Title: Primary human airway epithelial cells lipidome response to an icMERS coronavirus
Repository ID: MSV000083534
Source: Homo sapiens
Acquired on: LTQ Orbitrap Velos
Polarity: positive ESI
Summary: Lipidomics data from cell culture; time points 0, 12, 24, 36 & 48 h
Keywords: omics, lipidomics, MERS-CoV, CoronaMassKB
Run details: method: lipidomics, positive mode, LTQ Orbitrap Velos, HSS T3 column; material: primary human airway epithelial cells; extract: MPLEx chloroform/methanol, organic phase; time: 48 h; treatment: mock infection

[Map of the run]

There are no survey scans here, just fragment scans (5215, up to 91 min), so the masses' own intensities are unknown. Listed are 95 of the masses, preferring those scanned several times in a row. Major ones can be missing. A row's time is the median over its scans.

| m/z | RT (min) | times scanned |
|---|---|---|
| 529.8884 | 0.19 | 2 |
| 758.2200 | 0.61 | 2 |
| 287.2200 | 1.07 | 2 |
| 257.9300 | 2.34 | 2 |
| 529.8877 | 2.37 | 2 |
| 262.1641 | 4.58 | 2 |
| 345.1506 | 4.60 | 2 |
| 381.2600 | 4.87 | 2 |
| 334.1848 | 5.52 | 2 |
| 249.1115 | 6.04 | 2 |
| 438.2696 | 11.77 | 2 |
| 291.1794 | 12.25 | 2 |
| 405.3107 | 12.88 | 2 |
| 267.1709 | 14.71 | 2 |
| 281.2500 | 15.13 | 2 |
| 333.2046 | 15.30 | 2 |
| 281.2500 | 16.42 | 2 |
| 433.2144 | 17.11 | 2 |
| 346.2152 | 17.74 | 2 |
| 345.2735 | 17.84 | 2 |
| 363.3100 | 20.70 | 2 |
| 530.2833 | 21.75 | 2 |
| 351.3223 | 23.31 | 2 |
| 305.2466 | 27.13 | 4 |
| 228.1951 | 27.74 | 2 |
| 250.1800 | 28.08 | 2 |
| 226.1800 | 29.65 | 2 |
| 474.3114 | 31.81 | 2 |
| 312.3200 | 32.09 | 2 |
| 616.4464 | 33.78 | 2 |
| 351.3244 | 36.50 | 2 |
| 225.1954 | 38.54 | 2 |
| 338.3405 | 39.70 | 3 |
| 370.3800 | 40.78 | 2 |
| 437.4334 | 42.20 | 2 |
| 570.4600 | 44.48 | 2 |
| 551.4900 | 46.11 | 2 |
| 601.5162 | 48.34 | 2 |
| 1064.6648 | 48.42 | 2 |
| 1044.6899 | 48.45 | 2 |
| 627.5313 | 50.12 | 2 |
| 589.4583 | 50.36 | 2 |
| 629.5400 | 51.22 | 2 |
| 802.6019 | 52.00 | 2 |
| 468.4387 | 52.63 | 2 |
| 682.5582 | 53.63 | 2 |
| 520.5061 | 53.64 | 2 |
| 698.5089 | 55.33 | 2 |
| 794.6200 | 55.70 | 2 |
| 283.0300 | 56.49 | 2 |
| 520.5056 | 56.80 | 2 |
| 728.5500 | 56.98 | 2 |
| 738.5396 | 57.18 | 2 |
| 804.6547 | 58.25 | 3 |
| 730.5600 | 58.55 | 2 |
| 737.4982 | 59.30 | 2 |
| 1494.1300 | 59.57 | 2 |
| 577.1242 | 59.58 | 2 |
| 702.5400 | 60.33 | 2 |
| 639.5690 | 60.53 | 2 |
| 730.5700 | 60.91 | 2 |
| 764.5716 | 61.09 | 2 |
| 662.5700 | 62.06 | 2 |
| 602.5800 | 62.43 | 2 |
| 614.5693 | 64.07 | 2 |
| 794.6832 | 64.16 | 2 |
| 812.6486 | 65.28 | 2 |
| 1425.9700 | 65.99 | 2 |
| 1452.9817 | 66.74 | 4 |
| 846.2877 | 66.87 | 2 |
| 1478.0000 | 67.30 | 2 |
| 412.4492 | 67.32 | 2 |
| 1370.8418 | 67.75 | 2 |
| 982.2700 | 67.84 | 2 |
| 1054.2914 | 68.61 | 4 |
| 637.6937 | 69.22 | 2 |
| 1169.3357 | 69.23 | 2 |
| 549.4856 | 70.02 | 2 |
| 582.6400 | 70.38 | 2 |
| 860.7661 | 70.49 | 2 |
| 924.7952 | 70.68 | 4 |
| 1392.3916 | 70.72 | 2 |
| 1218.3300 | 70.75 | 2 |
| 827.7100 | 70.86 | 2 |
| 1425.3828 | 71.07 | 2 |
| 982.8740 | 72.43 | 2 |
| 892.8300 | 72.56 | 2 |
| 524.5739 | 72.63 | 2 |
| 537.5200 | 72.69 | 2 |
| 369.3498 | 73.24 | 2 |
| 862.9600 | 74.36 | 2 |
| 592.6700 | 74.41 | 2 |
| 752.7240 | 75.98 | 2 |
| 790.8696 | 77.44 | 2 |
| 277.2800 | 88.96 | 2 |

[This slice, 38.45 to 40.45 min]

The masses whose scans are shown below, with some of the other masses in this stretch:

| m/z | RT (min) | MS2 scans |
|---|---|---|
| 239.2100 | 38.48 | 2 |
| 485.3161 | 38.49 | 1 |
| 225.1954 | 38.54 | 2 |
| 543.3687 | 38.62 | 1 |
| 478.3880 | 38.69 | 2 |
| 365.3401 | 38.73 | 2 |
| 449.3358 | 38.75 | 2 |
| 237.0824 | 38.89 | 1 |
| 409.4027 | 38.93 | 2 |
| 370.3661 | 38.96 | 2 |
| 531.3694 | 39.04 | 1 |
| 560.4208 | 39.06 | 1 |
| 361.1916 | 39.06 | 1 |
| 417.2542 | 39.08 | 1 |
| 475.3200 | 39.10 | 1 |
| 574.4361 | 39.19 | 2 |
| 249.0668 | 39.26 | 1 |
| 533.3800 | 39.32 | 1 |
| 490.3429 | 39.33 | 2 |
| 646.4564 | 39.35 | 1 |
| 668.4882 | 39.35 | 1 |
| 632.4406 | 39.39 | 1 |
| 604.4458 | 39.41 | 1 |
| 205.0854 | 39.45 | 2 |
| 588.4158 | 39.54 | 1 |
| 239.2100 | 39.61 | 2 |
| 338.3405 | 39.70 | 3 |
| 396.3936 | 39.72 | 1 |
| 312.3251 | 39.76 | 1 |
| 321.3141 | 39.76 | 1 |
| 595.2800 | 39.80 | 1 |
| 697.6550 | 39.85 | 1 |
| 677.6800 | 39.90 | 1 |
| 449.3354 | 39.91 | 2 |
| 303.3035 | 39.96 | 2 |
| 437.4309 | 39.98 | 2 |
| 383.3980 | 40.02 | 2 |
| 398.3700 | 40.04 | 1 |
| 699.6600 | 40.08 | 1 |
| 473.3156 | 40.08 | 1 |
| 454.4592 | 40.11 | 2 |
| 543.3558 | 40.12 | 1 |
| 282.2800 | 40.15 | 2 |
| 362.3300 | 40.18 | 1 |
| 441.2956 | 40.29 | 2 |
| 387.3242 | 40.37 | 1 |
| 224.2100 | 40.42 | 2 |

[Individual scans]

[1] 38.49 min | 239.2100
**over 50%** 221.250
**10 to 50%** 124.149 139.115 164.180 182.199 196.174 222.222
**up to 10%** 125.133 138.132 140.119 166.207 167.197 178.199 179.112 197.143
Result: The ion is C14H27N2O+. A better scan would help confirm this. Some main peaks are unassigned, so the spectrum may be mixed.

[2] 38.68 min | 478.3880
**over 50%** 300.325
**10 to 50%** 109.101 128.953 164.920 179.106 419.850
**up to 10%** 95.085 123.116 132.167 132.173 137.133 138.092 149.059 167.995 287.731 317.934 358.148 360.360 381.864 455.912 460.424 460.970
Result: Assigned product ions: 300.325 C19H42NO+, 109.101 C8H13+. Best ion formula, uncertain: C29H52NO4+. Confidence 0.65.

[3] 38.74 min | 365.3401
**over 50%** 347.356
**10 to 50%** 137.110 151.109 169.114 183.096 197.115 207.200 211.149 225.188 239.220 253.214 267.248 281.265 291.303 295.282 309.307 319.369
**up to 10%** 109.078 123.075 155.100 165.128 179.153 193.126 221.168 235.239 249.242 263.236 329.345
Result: The ion is C24H45O2+. A better scan would help confirm this. Some main peaks are unassigned, so the spectrum may be mixed.

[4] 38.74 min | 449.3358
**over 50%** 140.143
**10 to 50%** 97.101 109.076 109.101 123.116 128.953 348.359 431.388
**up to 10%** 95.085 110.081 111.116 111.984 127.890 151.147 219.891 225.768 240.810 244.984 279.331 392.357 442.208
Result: Best ion formula, uncertain: C26H45N2O4+. A better scan would help confirm this. Confidence 0.73.

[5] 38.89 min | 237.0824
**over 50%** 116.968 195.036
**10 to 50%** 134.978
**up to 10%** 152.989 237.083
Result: Likely inorganic or metal-containing ion. Confidence 0.93.

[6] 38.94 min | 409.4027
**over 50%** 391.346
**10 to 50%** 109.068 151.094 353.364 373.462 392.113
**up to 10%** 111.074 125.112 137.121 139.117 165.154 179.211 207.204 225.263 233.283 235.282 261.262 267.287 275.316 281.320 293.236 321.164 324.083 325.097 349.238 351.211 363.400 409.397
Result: The ion is C27H53O2+. A better scan would help confirm this. Some main peaks are unassigned, so the spectrum may be mixed.

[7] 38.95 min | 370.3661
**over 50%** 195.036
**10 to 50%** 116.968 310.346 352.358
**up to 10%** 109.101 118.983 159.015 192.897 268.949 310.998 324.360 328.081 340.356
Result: Best ion formula, uncertain: C23H48NO2+. A better scan would help confirm this. Some main peaks are unassigned, so the spectrum may be mixed.

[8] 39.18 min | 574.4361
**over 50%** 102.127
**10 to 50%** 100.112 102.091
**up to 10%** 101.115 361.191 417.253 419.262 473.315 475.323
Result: Tentative formulas, best first: C35H61NO3P+, score 0.18. Small ions: 102.127 C6H16N+, 102.091 C5H12NO+, 100.112 C6H14N+.

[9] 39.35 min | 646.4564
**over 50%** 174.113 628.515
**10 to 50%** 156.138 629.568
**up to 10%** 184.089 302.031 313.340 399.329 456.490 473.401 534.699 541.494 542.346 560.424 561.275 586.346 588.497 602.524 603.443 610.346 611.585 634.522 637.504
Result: Small ions: 174.113 C8H16NO3+, 156.138 C9H18NO+.

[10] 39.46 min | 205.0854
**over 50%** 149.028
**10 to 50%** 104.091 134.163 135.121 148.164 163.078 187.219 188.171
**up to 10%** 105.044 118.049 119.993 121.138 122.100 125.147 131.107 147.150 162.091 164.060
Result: Small ions: 131.107 C7H15O2+.

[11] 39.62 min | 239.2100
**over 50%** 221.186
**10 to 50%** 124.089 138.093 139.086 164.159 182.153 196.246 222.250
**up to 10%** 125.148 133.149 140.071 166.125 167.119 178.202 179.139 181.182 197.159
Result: The ion is C14H27N2O+. A better scan would help confirm this. Some main peaks are unassigned, so the spectrum may be mixed.

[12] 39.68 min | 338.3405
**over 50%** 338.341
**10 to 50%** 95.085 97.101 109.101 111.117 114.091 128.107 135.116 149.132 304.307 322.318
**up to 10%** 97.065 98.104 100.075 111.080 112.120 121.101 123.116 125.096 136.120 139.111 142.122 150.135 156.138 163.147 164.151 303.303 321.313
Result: The ion is C22H44NO+. Confidence 0.92.

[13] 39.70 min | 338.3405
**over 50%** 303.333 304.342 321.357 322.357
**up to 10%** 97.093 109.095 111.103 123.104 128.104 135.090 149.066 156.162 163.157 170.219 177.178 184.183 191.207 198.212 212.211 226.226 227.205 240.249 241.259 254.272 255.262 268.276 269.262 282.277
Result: Best ion formula, uncertain: C22H44NO+. A better scan would help confirm this. Some main peaks are unassigned, so the spectrum may be mixed.

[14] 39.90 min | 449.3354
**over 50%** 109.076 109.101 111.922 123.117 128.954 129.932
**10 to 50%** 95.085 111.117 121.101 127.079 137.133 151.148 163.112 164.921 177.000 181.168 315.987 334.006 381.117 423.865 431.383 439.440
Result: Best ion formula, uncertain: C26H45N2O4+.

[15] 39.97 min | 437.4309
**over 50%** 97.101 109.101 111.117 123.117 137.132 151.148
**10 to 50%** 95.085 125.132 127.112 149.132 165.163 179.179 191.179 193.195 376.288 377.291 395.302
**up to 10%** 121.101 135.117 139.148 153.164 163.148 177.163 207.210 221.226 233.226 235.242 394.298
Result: Ion C29H57O2+, likely [M+H]+ of C29H56O2; structure open. Confidence 0.86.

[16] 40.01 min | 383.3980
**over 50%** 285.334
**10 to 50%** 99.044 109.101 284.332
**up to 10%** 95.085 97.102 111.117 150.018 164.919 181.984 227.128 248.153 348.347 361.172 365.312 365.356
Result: Small ions: 111.117 C8H15+, 109.101 C8H13+, 99.044 C5H7O2+, 95.085 C7H11+.

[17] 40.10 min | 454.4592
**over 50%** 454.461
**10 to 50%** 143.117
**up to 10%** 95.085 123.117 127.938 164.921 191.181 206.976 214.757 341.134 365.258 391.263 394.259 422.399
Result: Best ion formula, uncertain: C29H60NO2+. A better scan would help confirm this.

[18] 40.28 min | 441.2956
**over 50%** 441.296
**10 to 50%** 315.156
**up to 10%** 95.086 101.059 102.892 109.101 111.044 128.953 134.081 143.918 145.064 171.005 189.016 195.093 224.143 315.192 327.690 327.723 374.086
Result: Peaks explained: 315.156 C17H24NaO4+, 111.044 C6H7O2+, 95.086 C7H11+. Ion C26H42NaO4+, likely [M+Na]+ of C26H42O4; structure open. Confidence 0.78. Likely class: Benzene and substituted derivatives.
Structure candidates for C26H42O4 [M+Na]+, most likely first: Diisononyl phthalate, CC(C)CCCCCCOC(=O)c1ccccc1C(=O)OCCCCCCC(C)C, p=0.33 | Bis(3,5,5-trimethylhexyl) phthalate, CC(CCOC(=O)c1ccccc1C(=O)OCCC(C)CC(C)(C)C)CC(C)(C)C, p=0.05 | Di(2,6-dimethyl-4-heptyl) phthalate, CC(C)CC(CC(C)C)OC(=O)c1ccccc1C(=O)OC(CC(C)C)CC(C)C, p=0.04 | something else, p=0.58

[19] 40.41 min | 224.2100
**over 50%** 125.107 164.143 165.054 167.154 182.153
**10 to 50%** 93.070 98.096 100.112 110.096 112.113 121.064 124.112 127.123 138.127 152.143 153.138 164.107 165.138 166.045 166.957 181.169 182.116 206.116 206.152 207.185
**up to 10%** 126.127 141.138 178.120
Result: Best ion formula, uncertain: C13H26N3+. This spectrum alone may not be enough to confirm it. Confidence 0.77.

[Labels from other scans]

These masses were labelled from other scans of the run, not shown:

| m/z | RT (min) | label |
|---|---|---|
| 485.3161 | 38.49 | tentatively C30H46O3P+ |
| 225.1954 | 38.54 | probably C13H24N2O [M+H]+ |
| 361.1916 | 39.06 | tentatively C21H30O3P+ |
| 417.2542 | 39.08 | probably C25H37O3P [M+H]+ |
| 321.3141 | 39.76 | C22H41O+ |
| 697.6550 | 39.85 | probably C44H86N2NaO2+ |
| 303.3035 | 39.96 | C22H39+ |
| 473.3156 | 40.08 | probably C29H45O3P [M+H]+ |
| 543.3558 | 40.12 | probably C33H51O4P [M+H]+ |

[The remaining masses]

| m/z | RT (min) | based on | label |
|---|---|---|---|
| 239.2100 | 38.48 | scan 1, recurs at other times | probably C14H27N2O+ (the spectrum may be mixed) (perhaps background, or a peak's tail) |
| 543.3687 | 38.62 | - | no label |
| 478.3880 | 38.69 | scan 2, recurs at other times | tentatively C29H52NO4+ (perhaps background, or a peak's tail) |
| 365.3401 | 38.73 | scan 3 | probably C24H45O2+ (the spectrum may be mixed) |
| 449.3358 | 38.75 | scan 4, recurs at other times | tentatively C26H45N2O4+ (perhaps background, or a peak's tail) |
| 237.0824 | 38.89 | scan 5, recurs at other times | probably an inorganic or metal-containing ion (perhaps background, or a peak's tail) |
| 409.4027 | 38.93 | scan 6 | probably C27H53O2+ (the spectrum may be mixed) |
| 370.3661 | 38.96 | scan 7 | tentatively C23H48NO2+ (the spectrum may be mixed) |
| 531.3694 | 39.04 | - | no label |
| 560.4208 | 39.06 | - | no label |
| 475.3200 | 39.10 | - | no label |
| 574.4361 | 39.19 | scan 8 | no label |
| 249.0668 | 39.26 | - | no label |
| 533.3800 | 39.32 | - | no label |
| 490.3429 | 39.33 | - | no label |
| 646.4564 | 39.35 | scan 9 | no label |
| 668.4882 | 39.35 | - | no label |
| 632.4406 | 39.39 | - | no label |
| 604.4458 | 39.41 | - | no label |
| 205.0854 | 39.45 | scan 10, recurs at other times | no label (perhaps background, or a peak's tail) |
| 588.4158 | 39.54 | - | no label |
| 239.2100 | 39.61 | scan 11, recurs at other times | probably C14H27N2O+ (the spectrum may be mixed) (perhaps background, or a peak's tail) |
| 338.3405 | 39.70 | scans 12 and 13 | C22H44NO+ |
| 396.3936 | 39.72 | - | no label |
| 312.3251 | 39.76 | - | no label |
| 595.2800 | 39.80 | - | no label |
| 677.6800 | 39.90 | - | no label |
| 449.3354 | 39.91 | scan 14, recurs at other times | tentatively C26H45N2O4+ (perhaps background, or a peak's tail) |
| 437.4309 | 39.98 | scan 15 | probably C29H56O2 [M+H]+ |
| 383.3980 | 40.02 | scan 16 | no label |
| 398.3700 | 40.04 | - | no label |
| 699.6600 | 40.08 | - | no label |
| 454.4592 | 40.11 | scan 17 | tentatively C29H60NO2+ |
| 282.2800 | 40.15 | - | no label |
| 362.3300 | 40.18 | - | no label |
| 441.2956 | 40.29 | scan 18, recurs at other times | probably C26H42O4 [M+Na]+ (perhaps background, or a peak's tail) |
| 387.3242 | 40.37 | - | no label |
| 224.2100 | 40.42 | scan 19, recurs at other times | tentatively C13H26N3+ (perhaps background, or a peak's tail) |